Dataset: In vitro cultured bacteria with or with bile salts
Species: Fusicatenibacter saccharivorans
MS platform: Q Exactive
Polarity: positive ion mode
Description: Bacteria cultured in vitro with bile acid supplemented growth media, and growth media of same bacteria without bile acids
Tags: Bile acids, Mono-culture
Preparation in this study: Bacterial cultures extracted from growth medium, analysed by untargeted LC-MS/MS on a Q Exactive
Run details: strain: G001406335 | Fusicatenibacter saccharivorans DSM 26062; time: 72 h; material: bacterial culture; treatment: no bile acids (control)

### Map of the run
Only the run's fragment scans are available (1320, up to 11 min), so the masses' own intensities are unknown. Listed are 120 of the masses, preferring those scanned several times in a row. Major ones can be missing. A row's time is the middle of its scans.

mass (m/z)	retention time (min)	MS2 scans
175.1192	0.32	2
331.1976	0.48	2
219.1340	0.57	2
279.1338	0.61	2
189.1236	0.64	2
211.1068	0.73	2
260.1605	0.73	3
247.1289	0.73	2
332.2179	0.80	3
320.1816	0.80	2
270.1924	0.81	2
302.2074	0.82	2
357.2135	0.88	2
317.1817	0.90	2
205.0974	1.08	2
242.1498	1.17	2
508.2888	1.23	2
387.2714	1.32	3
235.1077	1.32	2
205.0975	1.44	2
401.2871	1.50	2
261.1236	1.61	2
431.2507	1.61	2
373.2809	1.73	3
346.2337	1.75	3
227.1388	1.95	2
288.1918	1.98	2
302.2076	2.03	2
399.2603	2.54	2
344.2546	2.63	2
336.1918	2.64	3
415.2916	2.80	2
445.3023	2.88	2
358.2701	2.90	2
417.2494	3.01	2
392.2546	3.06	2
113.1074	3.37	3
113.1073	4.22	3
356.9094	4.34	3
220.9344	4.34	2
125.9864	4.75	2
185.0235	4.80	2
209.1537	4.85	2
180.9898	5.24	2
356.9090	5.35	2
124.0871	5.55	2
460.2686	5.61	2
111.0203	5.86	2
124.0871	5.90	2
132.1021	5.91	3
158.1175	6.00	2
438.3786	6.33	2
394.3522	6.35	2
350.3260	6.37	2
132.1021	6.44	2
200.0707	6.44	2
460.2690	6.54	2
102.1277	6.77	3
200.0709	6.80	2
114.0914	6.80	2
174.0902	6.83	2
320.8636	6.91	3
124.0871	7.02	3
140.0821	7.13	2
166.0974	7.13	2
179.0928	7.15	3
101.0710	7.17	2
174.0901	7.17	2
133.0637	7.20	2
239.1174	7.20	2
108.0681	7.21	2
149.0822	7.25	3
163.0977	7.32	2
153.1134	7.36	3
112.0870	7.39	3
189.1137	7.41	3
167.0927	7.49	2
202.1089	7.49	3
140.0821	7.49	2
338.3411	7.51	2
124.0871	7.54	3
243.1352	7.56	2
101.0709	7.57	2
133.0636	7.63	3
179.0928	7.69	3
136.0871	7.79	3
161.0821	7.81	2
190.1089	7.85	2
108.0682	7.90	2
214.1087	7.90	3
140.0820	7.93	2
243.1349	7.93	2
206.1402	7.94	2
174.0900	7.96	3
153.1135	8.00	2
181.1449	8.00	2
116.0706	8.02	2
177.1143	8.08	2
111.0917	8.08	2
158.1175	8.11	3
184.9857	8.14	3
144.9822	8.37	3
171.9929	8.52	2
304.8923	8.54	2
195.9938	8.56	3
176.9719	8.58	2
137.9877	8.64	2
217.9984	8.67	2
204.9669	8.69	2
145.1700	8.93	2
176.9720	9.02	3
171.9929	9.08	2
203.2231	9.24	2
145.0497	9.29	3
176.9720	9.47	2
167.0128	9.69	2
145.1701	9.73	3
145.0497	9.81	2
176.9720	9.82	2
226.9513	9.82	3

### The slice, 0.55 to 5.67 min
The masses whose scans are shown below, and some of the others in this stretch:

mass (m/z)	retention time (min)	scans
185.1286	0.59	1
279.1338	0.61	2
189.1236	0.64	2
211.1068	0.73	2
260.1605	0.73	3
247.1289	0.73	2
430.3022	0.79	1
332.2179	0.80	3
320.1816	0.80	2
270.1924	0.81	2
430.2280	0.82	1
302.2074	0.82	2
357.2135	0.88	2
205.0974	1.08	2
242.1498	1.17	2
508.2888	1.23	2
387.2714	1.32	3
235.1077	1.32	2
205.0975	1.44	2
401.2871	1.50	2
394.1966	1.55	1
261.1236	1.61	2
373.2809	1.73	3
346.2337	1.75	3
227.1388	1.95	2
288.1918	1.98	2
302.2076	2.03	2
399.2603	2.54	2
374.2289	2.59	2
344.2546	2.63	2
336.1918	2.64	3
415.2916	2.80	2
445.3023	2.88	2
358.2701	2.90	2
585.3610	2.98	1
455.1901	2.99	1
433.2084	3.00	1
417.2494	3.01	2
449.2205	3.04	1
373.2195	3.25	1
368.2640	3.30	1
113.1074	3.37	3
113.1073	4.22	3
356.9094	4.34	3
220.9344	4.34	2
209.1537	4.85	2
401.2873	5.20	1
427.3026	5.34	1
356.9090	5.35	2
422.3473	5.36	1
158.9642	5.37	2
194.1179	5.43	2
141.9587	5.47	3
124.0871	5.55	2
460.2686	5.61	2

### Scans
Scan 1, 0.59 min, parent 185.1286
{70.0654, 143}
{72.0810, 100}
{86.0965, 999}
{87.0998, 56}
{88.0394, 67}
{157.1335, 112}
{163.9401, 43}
C9H17N2O2+; most likely C9H16N2O2 as [M+H]+. No structure assigned. Confidence 0.80. Class: Carboxylic acids and derivatives.
Annotated peaks:
- 157.1335 C8H17N2O+
- 88.0394 C3H6NO2+
- 86.0965 C5H12N+
- 72.0810 C4H10N+
- 70.0654 C4H8N+

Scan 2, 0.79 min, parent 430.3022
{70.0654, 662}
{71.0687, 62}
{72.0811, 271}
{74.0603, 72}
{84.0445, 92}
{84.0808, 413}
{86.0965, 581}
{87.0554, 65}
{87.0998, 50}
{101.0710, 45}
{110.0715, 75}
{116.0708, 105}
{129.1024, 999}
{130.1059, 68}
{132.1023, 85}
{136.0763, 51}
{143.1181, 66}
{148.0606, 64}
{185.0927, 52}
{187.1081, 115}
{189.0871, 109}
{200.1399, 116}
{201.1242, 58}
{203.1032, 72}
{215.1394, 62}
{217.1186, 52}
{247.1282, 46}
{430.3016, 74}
C20H40N5O5+; most likely C20H39N5O5 as [M+H]+. No structure assigned. Confidence 0.84.
Annotated peaks:
- 430.3016 C20H40N5O5+ (precursor)
- 247.1282 C10H19N2O5+
- 217.1186 C9H17N2O4+
- 215.1394 C10H19N2O3+
- 203.1032 C8H15N2O4+
- 201.1242 C9H17N2O3+
- 200.1399 C9H18N3O2+
- 189.0871 C7H13N2O4+
- 187.1081 C8H15N2O3+
- 185.0927 C8H13N2O3+
- 148.0606 C5H10NO4+
- 143.1181 C7H15N2O+
- 136.0763 C8H10NO+
- 132.1023 C6H14NO2+
- 129.1024 C6H13N2O+
- 116.0708 C5H10NO2+
- 110.0715 C5H8N3+
- 101.0710 C4H9N2O+
- 87.0554 C3H7N2O+
- 86.0965 C5H12N+
- 84.0808 C5H10N+
- 84.0445 C4H6NO+
- 74.0603 C3H8NO+
- 72.0811 C4H10N+
- 70.0654 C4H8N+

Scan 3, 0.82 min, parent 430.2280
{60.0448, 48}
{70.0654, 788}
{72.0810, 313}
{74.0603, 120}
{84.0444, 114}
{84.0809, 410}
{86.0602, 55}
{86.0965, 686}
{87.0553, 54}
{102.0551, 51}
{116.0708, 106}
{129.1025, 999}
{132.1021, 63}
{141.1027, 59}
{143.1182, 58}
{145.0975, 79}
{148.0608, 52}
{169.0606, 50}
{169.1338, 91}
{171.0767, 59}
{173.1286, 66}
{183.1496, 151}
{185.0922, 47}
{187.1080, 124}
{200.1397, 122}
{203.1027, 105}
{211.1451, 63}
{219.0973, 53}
Low-mass fragments fit 173.1286 C8H17N2O2+, 171.0767 C7H11N2O3+, 169.1338 C9H17N2O+, 148.0608 C5H10NO4+, 145.0975 C6H13N2O2+, 143.1182 C7H15N2O+, 141.1027 C7H13N2O+, 132.1021 C6H14NO2+, 129.1025 C6H13N2O+, 116.0708 C5H10NO2+, 102.0551 C4H8NO2+, 87.0553 C3H7N2O+, 86.0965 C5H12N+, 86.0602 C4H8NO+, 84.0809 C5H10N+, 84.0444 C4H6NO+, 74.0603 C3H8NO+, 72.0810 C4H10N+, 70.0654 C4H8N+.

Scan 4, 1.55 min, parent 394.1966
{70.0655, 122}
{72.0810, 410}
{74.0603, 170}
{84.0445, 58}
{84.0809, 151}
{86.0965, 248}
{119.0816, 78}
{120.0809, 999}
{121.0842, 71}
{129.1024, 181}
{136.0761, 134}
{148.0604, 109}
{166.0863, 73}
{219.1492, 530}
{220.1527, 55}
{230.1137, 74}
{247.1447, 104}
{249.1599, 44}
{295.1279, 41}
[M+H]+ of C19H27N3O6; a weak lead is Val-Phe-Glu, CC(C)C(N)C(=O)NC(Cc1ccccc1)C(=O)NC(CCC(=O)O)C(=O)O or something close to it. Confidence 0.54.
Annotated peaks:
- 295.1279 C14H19N2O5+
- 249.1599 C14H21N2O2+
- 247.1447 C14H19N2O2+
- 230.1137 C9H16N3O4+
- 219.1492 C13H19N2O+
- 166.0863 C9H12NO2+
- 148.0604 C5H10NO4+
- 136.0761 C8H10NO+
- 129.1024 C6H13N2O+
- 120.0809 C8H10N+
- 119.0816 C4H11N2O2+
- 86.0965 C5H12N+
- 84.0809 C5H10N+
- 84.0445 C4H6NO+
- 74.0603 C3H8NO+
- 72.0810 C4H10N+
- 70.0655 C4H8N+

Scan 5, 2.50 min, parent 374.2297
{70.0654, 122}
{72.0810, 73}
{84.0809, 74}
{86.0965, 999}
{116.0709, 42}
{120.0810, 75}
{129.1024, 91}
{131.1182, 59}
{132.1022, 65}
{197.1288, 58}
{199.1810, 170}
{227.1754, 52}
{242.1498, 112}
[M+H]+ of C17H31N3O6; a weak lead is Ile-Ile-Glu, CCC(C)C(N)C(=O)NC(C(=O)NC(CCC(=O)O)C(=O)O)C(C)CC or something close to it. Confidence 0.51.
Annotated peaks:
- 242.1498 C11H20N3O3+
- 227.1754 C12H23N2O2+
- 199.1810 C11H23N2O+
- 197.1288 C10H17N2O2+
- 132.1022 C6H14NO2+
- 131.1182 C6H15N2O+
- 129.1024 C6H13N2O+
- 120.0810 C8H10N+
- 116.0709 C5H10NO2+
- 86.0965 C5H12N+
- 84.0809 C5H10N+
- 72.0810 C4H10N+
- 70.0654 C4H8N+
Ranked candidates for C17H31N3O6 [M+H]+:
- Ile-Ile-Glu, CCC(C)C(N)C(=O)NC(C(=O)NC(CCC(=O)O)C(=O)O)C(C)CC, p=16%
- Leu-Leu-Glu, CC(C)CC(N)C(=O)NC(CC(C)C)C(=O)NC(CCC(=O)O)C(=O)O, p=10%
- Ile-Leu-Glu, CCC(C)C(N)C(=O)NC(CC(C)C)C(=O)NC(CCC(=O)O)C(=O)O, p=7%
- Leu-Ile-Glu, CCC(C)C(NC(=O)C(N)CC(C)C)C(=O)NC(CCC(=O)O)C(=O)O, p=5%
- none of these, p=62%

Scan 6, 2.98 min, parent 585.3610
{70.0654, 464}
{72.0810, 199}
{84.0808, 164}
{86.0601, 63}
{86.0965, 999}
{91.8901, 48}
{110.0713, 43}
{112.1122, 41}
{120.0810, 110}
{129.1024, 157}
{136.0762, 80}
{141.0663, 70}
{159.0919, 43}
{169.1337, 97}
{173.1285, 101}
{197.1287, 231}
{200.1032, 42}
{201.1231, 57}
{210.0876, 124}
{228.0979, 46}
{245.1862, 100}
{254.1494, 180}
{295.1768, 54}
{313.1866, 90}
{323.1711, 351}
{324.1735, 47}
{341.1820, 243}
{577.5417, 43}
C27H49N6O8+; most likely C27H48N6O8 as [M+H]+. No structure assigned. Confidence 0.89.
Annotated peaks:
- 341.1820 C15H25N4O5+
- 295.1768 C14H23N4O3+
- 254.1494 C12H20N3O3+
- 245.1862 C12H25N2O3+
- 228.0979 C9H14N3O4+
- 210.0876 C9H12N3O3+
- 201.1231 C9H17N2O3+
- 200.1032 C8H14N3O3+
- 197.1287 C10H17N2O2+
- 173.1285 C8H17N2O2+
- 169.1337 C9H17N2O+
- 159.0919 C10H11N2+
- 141.0663 C6H9N2O2+
- 136.0762 C8H10NO+
- 129.1024 C6H13N2O+
- 120.0810 C8H10N+
- 112.1122 C7H14N+
- 110.0713 C5H8N3+
- 86.0965 C5H12N+
- 86.0601 C4H8NO+
- 84.0808 C5H10N+
- 72.0810 C4H10N+
- 70.0654 C4H8N+

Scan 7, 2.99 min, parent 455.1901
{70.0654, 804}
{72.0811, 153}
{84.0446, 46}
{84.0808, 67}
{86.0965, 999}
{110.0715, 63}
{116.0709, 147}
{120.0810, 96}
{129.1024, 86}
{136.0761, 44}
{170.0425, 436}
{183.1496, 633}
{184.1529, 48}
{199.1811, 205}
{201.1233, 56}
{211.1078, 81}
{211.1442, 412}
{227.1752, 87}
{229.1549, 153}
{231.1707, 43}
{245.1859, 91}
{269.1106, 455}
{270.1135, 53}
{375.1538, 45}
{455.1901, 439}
[M+Na]+ of C21H28N4O6; a weak lead is CC(C)C(N)C(=O)NC(CCC(=O)O)C(=O)NC(Cc1c[nH]c2ccccc12)C(=O)O or something close to it. Confidence 0.52. Class: Polypeptides. Another ion of the same compound would help confirm this.
Annotated peaks:
- 455.1901 C21H28N4NaO6+ (precursor)
- 269.1106 C10H18N2NaO5+
- 231.1707 C11H23N2O3+
- 229.1549 C11H21N2O3+
- 227.1752 C12H23N2O2+
- 211.1442 C11H19N2O2+
- 211.1078 C10H15N2O3+
- 201.1233 C9H17N2O3+
- 199.1811 C11H23N2O+
- 183.1496 C10H19N2O+
- 170.0425 C5H9NNaO4+
- 136.0761 C8H10NO+
- 129.1024 C6H13N2O+
- 120.0810 C8H10N+
- 116.0709 C5H10NO2+
- 110.0715 C5H8N3+
- 86.0965 C5H12N+
- 84.0808 C5H10N+
- 84.0446 C4H6NO+
- 72.0811 C4H10N+
- 70.0654 C4H8N+

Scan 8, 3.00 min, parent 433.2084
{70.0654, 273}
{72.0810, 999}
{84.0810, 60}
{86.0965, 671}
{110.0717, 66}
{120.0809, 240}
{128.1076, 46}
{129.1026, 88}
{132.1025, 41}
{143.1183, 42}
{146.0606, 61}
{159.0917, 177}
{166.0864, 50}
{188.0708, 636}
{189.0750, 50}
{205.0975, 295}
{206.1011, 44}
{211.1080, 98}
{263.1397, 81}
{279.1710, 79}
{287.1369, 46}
Appears at about the same time as scan 7, and the two masses fit one molecule, C21H28N4O6, as [M+Na]+ there and [M+H]+ here. [M+H]+ of C21H28N4O6; a weak lead is CC(C)C(N)C(=O)NC(CCC(=O)O)C(=O)NC(Cc1c[nH]c2ccccc12)C(=O)O or something close to it. Confidence 0.52.
Annotated peaks:
- 279.1710 C15H23N2O3+
- 263.1397 C14H19N2O3+
- 211.1080 C10H15N2O3+
- 205.0975 C11H13N2O2+
- 188.0708 C11H10NO2+
- 166.0864 C9H12NO2+
- 159.0917 C10H11N2+
- 146.0606 C9H8NO+
- 143.1183 C7H15N2O+
- 132.1025 C6H14NO2+
- 129.1026 C6H13N2O+
- 128.1076 C7H14NO+
- 120.0809 C8H10N+
- 110.0717 C5H8N3+
- 86.0965 C5H12N+
- 84.0810 C5H10N+
- 72.0810 C4H10N+
- 70.0654 C4H8N+
Ranked candidates for C21H28N4O6 [M+H]+:
- CC(C)C(N)C(=O)NC(CCC(=O)O)C(=O)NC(Cc1c[nH]c2ccccc12)C(=O)O, p=34%
- CC(C)C(NC(=O)C(N)CCC(=O)O)C(=O)NC(Cc1c[nH]c2ccccc12)C(=O)O, p=7%
- none of these, p=59%

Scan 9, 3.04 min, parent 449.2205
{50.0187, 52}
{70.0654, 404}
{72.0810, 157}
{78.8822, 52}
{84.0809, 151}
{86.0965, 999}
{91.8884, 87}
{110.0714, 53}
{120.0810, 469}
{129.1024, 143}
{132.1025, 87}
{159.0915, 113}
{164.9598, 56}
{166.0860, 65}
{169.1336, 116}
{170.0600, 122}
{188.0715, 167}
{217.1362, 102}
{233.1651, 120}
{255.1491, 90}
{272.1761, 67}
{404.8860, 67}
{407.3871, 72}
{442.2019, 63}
Low-mass fragments fit 169.1336 C9H17N2O+, 159.0915 C10H11N2+, 132.1025 C6H14NO2+, 129.1024 C6H13N2O+, 120.0810 C8H10N+, 110.0714 C5H8N3+, 86.0965 C5H12N+, 84.0809 C5H10N+, 72.0810 C4H10N+, 70.0654 C4H8N+. Candidate ion formulas, none certain: C24H34ClN2O4+ 0.11.

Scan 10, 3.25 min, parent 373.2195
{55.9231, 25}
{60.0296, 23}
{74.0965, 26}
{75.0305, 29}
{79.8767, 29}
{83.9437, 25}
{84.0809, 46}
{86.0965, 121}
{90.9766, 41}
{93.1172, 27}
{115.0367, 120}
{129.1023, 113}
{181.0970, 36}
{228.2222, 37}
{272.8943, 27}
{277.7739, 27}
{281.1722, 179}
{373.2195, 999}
Low-mass fragments fit 129.1023 C6H13N2O+, 86.0965 C5H12N+, 84.0809 C5H10N+, 74.0965 C4H12N+. Candidate ion formulas, none certain: C15H29N6O5+ 0.35.

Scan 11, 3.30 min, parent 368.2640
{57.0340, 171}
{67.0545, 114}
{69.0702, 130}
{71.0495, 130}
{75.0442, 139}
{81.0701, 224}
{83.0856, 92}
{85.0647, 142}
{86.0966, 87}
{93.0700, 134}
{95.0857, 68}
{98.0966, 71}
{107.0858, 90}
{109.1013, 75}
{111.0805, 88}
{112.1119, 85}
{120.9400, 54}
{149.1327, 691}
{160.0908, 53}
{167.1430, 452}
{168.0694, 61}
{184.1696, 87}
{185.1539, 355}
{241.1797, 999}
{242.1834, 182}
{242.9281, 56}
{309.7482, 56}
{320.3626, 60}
Candidate ion formulas, none certain: C17H38NO7+ 0.59. If C17H38NO7+: fragments: 241.1797 C14H25O3+, 185.1539 C11H21O2+, 184.1696 C11H22NO+, 167.1430 C11H19O+, 149.1327 C11H17+, 111.0805 C7H11O+, 109.1013 C8H13+, 107.0858 C8H11+, 95.0857 C7H11+, 93.0700 C7H9+, 85.0647 C5H9O+, 83.0856 C6H11+, 81.0701 C6H9+, 75.0442 C3H7O2+, 71.0495 C4H7O+, 69.0702 C5H9+, 67.0545 C5H7+, 57.0340 C3H5O+.

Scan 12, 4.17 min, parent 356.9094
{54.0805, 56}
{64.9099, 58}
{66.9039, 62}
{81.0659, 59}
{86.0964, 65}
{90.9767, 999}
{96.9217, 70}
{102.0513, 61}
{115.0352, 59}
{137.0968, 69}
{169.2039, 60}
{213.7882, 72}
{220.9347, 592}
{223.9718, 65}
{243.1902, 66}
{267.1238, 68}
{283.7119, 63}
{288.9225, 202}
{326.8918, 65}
Low-mass fragments fit 137.0968 C9H13O+, 86.0964 C5H12N+.

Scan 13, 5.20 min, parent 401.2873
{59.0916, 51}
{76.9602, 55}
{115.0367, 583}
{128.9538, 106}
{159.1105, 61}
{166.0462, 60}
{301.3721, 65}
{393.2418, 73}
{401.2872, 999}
Ion formula probably C20H42NaO6+. Another ion of the same compound would help confirm this. Confidence 0.70.
Annotated peaks:
- 401.2872 C20H42NaO6+ (precursor)
- 115.0367 C3H8NaO3+

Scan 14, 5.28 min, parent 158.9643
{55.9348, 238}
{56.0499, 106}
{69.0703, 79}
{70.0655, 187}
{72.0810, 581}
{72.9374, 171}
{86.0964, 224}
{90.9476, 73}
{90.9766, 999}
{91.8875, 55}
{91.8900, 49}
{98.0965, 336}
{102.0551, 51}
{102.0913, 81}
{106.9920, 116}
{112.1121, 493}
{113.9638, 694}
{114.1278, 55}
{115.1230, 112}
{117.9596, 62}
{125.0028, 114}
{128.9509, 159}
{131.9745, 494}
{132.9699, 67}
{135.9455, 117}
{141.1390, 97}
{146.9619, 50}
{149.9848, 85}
Likely salt cluster ion. A better scan would help confirm this. Confidence 0.78.

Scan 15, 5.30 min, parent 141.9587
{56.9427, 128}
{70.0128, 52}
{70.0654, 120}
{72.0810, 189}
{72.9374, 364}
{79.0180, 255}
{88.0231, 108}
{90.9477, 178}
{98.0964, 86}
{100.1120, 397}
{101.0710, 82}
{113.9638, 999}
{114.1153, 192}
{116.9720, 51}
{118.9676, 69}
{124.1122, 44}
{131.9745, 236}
Likely inorganic or metal-containing ion. A better scan would help confirm this. Confidence 0.78.

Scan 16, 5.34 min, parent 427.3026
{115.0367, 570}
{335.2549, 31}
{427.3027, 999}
Ion formula probably C22H44NaO6+. Confidence 0.81.
Annotated peaks:
- 427.3027 C22H44NaO6+ (precursor)
- 335.2549 C19H36NaO3+
- 115.0367 C3H8NaO3+

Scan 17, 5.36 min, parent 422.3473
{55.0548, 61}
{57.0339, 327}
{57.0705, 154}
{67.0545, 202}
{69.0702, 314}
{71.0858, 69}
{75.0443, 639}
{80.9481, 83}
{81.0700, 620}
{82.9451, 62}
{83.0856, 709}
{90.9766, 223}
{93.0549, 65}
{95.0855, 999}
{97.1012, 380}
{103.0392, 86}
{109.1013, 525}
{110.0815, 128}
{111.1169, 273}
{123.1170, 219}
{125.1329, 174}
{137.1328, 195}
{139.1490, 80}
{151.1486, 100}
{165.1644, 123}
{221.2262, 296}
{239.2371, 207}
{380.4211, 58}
C22H48NO6+; most likely C22H44O6 as [M+NH4]+. No structure assigned. Confidence 0.84.
Annotated peaks:
- 221.2262 C16H29+
- 165.1644 C12H21+
- 151.1486 C11H19+
- 139.1490 C10H19+
- 137.1328 C10H17+
- 125.1329 C9H17+
- 123.1170 C9H15+
- 111.1169 C8H15+
- 109.1013 C8H13+
- 103.0392 C4H7O3+
- 97.1012 C7H13+
- 95.0855 C7H11+
- 93.0549 C3H9O3+
- 83.0856 C6H11+
- 81.0700 C6H9+
- 75.0443 C3H7O2+
- 71.0858 C5H11+
- 69.0702 C5H9+
- 67.0545 C5H7+
- 57.0705 C4H9+
- 57.0339 C3H5O+
- 55.0548 C4H7+

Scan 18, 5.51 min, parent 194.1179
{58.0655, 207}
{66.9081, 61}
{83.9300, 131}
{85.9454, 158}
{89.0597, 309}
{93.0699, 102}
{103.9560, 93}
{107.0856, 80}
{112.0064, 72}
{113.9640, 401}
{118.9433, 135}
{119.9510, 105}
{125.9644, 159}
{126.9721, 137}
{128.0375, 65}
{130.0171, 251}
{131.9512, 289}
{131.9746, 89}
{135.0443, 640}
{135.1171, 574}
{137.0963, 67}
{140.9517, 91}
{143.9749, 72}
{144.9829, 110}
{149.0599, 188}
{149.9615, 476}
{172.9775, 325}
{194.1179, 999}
Composition C11H16NO2+; not identified further. A better scan would help confirm this.

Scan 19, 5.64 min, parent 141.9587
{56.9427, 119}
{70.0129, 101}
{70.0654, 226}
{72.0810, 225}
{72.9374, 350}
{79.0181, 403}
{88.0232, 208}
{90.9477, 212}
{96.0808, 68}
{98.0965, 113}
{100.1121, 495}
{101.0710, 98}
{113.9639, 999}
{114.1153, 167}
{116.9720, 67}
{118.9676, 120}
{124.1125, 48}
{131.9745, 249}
Likely inorganic or metal-containing ion. A better scan would help confirm this. Confidence 0.78.

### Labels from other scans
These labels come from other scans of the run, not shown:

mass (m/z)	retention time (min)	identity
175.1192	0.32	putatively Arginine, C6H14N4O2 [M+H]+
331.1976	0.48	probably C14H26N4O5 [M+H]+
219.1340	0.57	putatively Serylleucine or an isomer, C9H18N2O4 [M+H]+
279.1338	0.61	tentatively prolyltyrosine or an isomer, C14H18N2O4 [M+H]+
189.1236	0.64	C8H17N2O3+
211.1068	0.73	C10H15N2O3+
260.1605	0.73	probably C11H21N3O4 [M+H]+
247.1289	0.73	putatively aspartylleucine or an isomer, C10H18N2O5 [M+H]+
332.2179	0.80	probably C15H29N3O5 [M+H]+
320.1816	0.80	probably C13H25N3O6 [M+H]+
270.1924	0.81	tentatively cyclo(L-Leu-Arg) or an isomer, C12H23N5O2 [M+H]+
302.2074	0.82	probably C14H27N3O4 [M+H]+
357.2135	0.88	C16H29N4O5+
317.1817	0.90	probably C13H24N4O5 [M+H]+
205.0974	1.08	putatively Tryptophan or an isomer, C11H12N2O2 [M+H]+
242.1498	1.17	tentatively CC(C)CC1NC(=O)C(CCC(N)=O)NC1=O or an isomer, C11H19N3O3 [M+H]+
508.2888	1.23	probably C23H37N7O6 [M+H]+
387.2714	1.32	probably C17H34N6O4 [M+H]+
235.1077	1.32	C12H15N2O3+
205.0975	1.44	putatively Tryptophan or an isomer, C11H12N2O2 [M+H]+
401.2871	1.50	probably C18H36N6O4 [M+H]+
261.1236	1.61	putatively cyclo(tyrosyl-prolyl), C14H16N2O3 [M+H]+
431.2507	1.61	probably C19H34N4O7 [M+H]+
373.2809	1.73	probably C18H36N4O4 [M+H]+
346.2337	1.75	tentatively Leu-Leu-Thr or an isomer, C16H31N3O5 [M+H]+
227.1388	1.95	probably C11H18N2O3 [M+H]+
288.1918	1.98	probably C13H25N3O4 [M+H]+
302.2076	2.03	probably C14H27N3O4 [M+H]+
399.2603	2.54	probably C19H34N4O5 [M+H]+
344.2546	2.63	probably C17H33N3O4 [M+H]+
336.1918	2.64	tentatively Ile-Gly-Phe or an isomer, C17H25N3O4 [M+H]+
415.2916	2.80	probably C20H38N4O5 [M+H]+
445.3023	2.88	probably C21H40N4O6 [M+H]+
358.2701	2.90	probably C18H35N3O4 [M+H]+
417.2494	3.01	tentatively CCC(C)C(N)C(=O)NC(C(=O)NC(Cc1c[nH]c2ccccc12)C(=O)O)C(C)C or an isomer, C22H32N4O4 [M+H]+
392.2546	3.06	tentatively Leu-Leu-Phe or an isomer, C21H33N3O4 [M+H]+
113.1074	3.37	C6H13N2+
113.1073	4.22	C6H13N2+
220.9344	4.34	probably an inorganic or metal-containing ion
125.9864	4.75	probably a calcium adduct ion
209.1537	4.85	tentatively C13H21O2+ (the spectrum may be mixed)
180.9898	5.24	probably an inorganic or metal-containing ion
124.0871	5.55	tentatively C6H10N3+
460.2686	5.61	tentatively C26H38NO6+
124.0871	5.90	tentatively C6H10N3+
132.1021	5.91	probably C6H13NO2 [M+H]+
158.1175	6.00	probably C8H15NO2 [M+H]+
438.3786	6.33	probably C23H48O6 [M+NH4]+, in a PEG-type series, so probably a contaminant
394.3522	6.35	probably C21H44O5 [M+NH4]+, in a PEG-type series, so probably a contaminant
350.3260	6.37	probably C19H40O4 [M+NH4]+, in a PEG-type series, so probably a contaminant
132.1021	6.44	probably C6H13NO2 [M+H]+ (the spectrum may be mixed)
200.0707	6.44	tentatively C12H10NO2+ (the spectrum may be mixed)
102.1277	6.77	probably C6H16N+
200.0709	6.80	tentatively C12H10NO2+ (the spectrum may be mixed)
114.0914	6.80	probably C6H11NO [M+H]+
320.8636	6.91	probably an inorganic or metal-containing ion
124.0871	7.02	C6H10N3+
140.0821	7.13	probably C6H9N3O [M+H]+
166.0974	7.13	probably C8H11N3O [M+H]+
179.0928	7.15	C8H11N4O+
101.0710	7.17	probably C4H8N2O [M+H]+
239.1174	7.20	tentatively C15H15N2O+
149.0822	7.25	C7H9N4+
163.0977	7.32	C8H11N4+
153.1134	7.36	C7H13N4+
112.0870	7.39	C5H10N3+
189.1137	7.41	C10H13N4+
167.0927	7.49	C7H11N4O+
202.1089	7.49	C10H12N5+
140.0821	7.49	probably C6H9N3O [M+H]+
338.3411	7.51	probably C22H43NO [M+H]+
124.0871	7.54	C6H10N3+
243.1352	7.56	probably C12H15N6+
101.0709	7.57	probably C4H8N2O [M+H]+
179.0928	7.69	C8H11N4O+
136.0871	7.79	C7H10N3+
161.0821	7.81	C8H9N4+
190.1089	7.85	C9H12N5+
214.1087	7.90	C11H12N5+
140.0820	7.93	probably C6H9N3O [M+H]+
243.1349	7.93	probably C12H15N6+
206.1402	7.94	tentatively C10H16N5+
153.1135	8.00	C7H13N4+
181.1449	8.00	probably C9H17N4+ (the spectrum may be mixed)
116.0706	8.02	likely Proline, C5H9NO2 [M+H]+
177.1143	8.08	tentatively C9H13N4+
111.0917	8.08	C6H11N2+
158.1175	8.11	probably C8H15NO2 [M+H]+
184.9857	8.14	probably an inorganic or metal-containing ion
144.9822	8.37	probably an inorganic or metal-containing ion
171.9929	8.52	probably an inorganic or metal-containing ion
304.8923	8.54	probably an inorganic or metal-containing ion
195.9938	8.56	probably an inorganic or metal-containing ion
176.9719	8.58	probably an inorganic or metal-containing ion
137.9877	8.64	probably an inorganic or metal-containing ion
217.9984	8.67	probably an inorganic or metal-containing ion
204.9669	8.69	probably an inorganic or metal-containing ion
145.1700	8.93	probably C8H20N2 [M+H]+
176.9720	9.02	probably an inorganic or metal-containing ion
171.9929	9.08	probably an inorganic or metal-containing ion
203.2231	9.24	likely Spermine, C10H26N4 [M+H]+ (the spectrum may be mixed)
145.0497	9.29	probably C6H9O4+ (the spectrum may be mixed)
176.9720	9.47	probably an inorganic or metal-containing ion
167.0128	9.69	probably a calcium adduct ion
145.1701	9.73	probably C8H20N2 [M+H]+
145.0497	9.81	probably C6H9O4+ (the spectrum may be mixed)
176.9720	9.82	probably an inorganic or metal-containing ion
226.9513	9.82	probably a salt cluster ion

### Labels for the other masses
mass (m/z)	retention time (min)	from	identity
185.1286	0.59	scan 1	probably C9H16N2O2 [M+H]+
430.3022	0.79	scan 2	probably C20H39N5O5 [M+H]+
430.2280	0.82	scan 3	unlabelled
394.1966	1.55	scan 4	tentatively Val-Phe-Glu or an isomer, C19H27N3O6 [M+H]+
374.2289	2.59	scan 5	tentatively Ile-Ile-Glu or an isomer, C17H31N3O6 [M+H]+
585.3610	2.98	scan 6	probably C27H48N6O8 [M+H]+
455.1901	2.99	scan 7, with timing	probably [M+Na]+ of the molecule that gives 433.2084 (C21H28N4O6)
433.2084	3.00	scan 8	tentatively CC(C)C(N)C(=O)NC(CCC(=O)O)C(=O)NC(Cc1c[nH]c2ccccc12)C(=O)O or an isomer, C21H28N4O6 [M+H]+
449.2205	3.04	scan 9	unlabelled
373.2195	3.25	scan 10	unlabelled
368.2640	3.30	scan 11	unlabelled
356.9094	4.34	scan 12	unlabelled
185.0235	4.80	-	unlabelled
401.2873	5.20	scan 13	tentatively C20H42NaO6+
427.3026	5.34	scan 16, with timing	probably [M+Na]+ of the molecule that gives 422.3473 (C22H44O6)
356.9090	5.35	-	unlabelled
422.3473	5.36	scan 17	probably C22H44O6 [M+NH4]+
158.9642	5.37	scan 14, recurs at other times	probably a salt cluster ion (perhaps background, or a peak's tail)
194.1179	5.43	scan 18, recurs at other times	probably C11H16NO2+ (perhaps background, or a peak's tail)
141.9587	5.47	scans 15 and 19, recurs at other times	probably an inorganic or metal-containing ion (perhaps background, or a peak's tail)
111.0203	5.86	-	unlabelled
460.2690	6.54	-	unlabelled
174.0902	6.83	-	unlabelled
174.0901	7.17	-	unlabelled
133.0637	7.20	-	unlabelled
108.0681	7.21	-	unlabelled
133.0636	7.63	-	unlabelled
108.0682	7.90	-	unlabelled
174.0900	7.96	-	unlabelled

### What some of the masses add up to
- At 3.00 min, 2 masses probably come from one molecule, tentatively CC(C)C(N)C(=O)NC(CCC(=O)O)C(=O)NC(Cc1c[nH]c2ccccc12)C(=O)O or an isomer (C21H28N4O6): 433.2084 [M+H]+ and 455.1901 [M+Na]+.
- At 5.36 min, 2 masses probably come from one molecule, C22H44O6: 422.3473 [M+NH4]+ and 427.3026 [M+Na]+.